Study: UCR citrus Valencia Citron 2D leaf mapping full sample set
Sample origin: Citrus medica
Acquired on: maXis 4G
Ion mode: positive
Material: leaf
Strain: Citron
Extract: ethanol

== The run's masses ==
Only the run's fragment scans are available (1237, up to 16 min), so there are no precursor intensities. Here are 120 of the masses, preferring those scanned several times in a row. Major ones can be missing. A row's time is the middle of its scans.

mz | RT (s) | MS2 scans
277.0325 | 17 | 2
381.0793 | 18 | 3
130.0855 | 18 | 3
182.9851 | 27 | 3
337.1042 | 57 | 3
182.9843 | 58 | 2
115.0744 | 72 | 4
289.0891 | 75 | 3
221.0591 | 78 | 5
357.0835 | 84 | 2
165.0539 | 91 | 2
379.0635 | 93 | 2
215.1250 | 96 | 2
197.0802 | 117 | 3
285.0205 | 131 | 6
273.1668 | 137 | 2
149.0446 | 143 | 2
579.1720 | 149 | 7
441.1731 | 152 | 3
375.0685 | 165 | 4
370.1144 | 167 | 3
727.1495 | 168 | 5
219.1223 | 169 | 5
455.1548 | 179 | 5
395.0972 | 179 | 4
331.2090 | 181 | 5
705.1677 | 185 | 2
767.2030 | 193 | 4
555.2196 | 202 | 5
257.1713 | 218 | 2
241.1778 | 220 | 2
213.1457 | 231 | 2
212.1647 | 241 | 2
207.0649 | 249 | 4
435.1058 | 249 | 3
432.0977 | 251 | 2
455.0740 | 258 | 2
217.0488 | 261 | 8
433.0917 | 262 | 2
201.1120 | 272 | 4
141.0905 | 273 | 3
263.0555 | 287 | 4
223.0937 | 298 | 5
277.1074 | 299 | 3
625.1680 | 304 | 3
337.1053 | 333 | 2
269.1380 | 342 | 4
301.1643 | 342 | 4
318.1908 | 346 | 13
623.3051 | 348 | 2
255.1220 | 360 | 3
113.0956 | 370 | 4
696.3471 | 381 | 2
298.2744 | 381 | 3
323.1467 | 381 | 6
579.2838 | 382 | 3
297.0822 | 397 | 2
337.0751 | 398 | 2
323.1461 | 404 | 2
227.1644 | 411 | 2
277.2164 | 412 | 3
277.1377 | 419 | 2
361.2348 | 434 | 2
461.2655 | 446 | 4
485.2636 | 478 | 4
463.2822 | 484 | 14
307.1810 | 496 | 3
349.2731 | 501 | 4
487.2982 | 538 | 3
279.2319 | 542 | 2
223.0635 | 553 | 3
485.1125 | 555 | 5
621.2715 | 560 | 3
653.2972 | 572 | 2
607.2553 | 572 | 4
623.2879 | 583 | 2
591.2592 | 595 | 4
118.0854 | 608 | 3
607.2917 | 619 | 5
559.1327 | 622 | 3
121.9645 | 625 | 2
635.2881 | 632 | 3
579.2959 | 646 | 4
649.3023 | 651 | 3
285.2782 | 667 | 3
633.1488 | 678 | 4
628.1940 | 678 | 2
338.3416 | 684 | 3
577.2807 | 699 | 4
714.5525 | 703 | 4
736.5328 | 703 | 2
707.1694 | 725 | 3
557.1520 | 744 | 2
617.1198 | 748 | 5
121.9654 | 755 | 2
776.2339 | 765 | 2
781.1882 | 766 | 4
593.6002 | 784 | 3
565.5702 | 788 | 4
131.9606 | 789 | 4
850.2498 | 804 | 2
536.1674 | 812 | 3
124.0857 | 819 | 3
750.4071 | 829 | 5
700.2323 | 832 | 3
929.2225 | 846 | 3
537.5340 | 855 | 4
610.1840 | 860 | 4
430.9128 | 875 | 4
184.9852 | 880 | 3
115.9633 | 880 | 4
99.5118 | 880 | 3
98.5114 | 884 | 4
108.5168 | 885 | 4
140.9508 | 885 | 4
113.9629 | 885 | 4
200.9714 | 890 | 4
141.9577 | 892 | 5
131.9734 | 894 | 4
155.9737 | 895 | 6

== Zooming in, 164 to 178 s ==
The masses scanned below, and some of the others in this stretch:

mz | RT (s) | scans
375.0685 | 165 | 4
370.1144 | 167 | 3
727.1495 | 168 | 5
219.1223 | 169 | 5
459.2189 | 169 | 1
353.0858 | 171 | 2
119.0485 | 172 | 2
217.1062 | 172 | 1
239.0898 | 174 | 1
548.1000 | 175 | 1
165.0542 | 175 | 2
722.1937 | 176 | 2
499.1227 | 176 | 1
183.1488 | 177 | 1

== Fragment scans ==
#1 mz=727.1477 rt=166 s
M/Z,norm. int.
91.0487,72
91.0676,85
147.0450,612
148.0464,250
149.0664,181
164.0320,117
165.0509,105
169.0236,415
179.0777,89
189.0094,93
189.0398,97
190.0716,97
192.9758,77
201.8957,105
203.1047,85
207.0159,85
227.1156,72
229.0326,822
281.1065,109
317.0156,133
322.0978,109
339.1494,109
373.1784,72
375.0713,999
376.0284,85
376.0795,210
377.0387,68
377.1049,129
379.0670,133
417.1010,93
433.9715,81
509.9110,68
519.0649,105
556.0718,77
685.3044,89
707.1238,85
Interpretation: Ion formula probably C32H32NaO18+. This scan alone may not settle the call.
Annotated peaks:
- 165.0509 = C7H10NaO3+
- 189.0398 = C7H9O6+
- 317.0156 = C11H9O11+
- 379.0670 = C17H15O10+

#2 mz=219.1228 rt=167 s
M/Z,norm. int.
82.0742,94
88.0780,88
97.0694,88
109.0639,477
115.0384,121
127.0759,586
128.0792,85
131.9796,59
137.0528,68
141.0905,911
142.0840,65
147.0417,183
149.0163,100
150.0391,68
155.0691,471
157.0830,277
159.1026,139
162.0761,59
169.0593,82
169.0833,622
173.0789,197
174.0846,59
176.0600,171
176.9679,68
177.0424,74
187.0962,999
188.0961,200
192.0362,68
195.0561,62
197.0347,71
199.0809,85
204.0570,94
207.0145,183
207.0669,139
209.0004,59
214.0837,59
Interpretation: Ion C10H19O5+, likely [M+H]+ of C10H18O5; structure open. This scan alone may not settle the call.
Annotated peaks:
- 109.0639 = C7H9O+
- 115.0384 = C5H7O3+
- 127.0759 = C7H11O2+ (loss of C3H8O3)
- 141.0905 = C8H13O2+ (loss of C2H6O3)
- 155.0691 = C8H11O3+
- 173.0789 = C8H13O4+ (loss of C2H6O)
- 187.0962 = C9H15O4+ (loss of CH4O)

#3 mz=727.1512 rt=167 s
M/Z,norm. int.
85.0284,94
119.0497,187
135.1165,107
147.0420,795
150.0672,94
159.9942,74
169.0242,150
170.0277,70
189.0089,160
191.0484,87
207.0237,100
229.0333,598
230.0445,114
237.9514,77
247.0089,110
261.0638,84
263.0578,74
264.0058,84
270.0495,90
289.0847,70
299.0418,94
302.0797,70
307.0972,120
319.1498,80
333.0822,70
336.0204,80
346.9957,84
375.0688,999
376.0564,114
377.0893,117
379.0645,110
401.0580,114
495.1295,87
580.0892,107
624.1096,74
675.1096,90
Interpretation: Ion formula probably C32H32NaO18+. This scan alone may not settle the call.
Annotated peaks:
- 85.0284 = C4H5O2+
- 119.0497 = C8H7O+
- 135.1165 = C10H15+
- 147.0420 = C7H8NaO2+
- 169.0242 = C9H6NaO2+
- 229.0333 = C9H9O7+
- 247.0089 = C8H7O9+
- 333.0822 = C13H17O10+
- 401.0580 = C12H17O15+
- 675.1096 = C28H28NaO18+ (loss of C4H4)

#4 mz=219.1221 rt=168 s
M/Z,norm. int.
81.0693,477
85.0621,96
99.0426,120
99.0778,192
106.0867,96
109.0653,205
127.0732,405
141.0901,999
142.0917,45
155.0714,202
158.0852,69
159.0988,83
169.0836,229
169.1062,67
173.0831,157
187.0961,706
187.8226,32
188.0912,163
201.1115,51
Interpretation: Ion C10H19O5+, likely [M+H]+ of C10H18O5; structure open. This scan alone may not settle the call.
Annotated peaks:
- 81.0693 = C6H9+
- 99.0426 = C5H7O2+
- 109.0653 = C7H9O+
- 141.0901 = C8H13O2+ (loss of C2H6O3)
- 187.0961 = C9H15O4+ (loss of CH4O)
- 201.1115 = C10H17O4+ (loss of H2O)

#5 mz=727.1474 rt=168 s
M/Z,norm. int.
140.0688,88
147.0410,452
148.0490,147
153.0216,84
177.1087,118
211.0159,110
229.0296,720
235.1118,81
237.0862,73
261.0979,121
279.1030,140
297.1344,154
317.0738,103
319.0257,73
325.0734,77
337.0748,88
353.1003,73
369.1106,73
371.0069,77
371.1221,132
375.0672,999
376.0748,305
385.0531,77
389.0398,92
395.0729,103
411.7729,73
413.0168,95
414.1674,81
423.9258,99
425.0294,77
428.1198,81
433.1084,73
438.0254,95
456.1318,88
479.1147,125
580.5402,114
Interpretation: Ion formula probably C32H32NaO18+. This scan alone may not settle the call.
Annotated peaks:
- 147.0410 = C7H8NaO2+
- 235.1118 = C17H15O+
- 237.0862 = C14H14NaO2+
- 261.0979 = C11H17O7+
- 297.1344 = C15H21O6+
- 319.0257 = C9H12NaO11+
- 371.1221 = C22H20NaO4+
- 425.0294 = C15H14NaO13+

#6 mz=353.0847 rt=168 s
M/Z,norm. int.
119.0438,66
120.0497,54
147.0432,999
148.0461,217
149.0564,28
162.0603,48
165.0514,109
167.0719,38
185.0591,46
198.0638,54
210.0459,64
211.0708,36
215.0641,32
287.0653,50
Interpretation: Ion formula probably C16H17O9+. This scan alone may not settle the call.
Annotated peaks:
- 147.0432 = C9H7O2+
- 185.0591 = C12H9O2+

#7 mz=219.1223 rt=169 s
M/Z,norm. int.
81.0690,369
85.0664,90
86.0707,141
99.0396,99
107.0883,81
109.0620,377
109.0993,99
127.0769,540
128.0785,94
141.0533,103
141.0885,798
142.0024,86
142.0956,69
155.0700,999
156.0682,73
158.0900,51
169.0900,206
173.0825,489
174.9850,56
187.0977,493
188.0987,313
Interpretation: Composition C10H19O5+; not identified further. This scan alone may not settle the call.

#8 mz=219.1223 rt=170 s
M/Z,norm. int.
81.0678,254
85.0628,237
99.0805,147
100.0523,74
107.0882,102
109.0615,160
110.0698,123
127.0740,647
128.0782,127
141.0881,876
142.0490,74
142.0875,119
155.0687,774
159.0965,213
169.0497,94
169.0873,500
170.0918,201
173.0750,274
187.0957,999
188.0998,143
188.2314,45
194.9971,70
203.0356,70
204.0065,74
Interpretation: Composition C10H19O5+; not identified further. This scan alone may not settle the call.

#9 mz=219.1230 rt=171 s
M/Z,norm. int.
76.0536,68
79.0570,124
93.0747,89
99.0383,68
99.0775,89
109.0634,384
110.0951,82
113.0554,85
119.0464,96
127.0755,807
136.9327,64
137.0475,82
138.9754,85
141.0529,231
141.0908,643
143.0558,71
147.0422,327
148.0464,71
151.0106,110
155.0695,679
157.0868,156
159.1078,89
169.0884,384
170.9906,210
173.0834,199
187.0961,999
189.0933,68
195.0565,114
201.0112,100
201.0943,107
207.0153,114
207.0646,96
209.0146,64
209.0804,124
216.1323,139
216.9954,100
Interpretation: Ion C10H19O5+, likely [M+H]+ of C10H18O5; structure open. This scan alone may not settle the call.
Annotated peaks:
- 109.0634 = C7H9O+
- 127.0755 = C7H11O2+ (loss of C3H8O3)
- 141.0529 = C7H9O3+
- 141.0908 = C8H13O2+ (loss of C2H6O3)
- 155.0695 = C8H11O3+
- 157.0868 = C8H13O3+ (loss of C2H6O2)
- 187.0961 = C9H15O4+ (loss of CH4O)

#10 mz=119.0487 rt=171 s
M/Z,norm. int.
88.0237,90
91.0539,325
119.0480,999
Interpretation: Ion C8H7O+, likely [M+H]+ of C8H6O; structure open. This scan alone may not settle the call.
Ranked candidates:
- Phenylacetic acid, O=C(O)Cc1ccccc1 as [M+H-H2O]+, p=15%
- 2-methylbicyclo[4.1.0]hepta-1,3,5-trien-7-one, Cc1cccc2c(=O)c12 as [M+H]+, p=3%
- none of these, p=82%
Annotated peaks:
- 91.0539 = C7H7+ (loss of CO)
- 119.0480 = precursor

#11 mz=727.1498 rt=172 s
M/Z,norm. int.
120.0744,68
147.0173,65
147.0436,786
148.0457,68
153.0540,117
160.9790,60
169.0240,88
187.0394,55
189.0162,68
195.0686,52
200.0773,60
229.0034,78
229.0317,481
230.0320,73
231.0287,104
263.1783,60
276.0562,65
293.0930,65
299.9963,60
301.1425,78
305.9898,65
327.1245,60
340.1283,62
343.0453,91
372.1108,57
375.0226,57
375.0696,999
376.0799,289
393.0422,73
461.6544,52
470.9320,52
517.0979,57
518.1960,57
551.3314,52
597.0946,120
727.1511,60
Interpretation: Ion formula probably C32H32NaO18+. This scan alone may not settle the call.
Annotated peaks:
- 147.0436 = C9H7O2+
- 153.0540 = C8H9O3+
- 187.0394 = C11H7O3+
- 231.0287 = C12H7O5+
- 327.1245 = C19H19O5+
- 727.1511 = precursor

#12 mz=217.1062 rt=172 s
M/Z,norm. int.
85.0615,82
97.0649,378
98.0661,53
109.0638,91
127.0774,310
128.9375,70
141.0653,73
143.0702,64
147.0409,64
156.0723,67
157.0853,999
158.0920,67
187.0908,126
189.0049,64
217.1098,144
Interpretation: Ion formula probably C10H17O5+. This ion alone may not settle the call.
Annotated peaks:
- 97.0649 = C6H9O+
- 109.0638 = C7H9O+
- 143.0702 = C7H11O3+ (loss of C3H6O2)
- 157.0853 = C8H13O3+ (loss of C2H4O2)

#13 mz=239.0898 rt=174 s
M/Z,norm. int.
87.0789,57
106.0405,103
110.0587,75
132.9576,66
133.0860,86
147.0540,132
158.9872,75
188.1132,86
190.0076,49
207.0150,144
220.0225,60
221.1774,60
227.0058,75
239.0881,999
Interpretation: Ion formula probably C10H16NaO5+. This ion alone may not settle the call.

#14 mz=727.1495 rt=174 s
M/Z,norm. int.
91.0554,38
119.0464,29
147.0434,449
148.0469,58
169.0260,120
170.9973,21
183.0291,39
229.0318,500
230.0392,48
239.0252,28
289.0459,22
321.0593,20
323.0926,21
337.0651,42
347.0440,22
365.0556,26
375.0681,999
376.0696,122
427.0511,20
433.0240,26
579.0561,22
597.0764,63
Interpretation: Ion formula probably C32H32NaO18+.
Annotated peaks:
- 147.0434 = C9H7O2+
- 169.0260 = C9H6NaO2+

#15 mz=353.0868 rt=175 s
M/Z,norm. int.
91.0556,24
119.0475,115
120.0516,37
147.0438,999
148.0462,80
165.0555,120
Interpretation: Ion formula probably C16H17O9+.
Annotated peaks:
- 119.0475 = C8H7O+
- 147.0438 = C9H7O2+
- 165.0555 = C9H9O3+

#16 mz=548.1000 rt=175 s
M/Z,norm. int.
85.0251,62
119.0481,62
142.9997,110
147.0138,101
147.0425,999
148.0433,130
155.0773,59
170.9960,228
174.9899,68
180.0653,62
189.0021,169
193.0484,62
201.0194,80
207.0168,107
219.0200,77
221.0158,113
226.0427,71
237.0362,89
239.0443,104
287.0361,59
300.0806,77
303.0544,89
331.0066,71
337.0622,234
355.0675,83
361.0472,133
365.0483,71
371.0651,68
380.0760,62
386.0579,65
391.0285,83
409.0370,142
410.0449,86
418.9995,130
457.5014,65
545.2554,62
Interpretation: Tentative formulas, best first: C28H22NO9S+, score 0.16. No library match.

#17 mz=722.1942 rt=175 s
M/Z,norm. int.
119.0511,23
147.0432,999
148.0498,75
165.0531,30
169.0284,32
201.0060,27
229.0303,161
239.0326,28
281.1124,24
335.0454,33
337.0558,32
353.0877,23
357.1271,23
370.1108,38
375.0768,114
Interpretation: Ion C32H36NO18+, likely [2M+NH4]+ of C16H16O9; structure open. This ion alone may not settle the call.
Annotated peaks:
- 147.0432 = C9H7O2+

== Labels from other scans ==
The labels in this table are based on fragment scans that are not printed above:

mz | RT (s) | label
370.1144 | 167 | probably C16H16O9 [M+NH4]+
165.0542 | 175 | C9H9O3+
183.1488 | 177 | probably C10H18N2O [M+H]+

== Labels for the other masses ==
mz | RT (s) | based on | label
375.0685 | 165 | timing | probably [M+Na]+ of the molecule that gives 370.1144 (C16H16O9)
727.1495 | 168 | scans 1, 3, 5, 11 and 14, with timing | probably [2M+Na]+ of the molecule that gives 370.1144 (C16H16O9)
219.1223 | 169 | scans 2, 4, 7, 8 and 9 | probably C10H18O5 [M+H]+
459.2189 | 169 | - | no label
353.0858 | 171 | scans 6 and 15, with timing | probably [M+H]+ of the molecule that gives 370.1144 (C16H16O9)
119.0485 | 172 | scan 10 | probably C8H6O [M+H]+
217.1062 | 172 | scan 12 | tentatively C10H17O5+
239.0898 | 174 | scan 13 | tentatively C10H16NaO5+
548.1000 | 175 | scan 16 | no label
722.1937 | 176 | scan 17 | probably C16H16O9 [2M+NH4]+
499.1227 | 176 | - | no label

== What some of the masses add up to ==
- At 167 s, 4 masses probably come from one molecule, C16H16O9: 370.1144 [M+NH4]+, 353.0858 [M+H]+, 375.0685 [M+Na]+ and 727.1495 [2M+Na]+.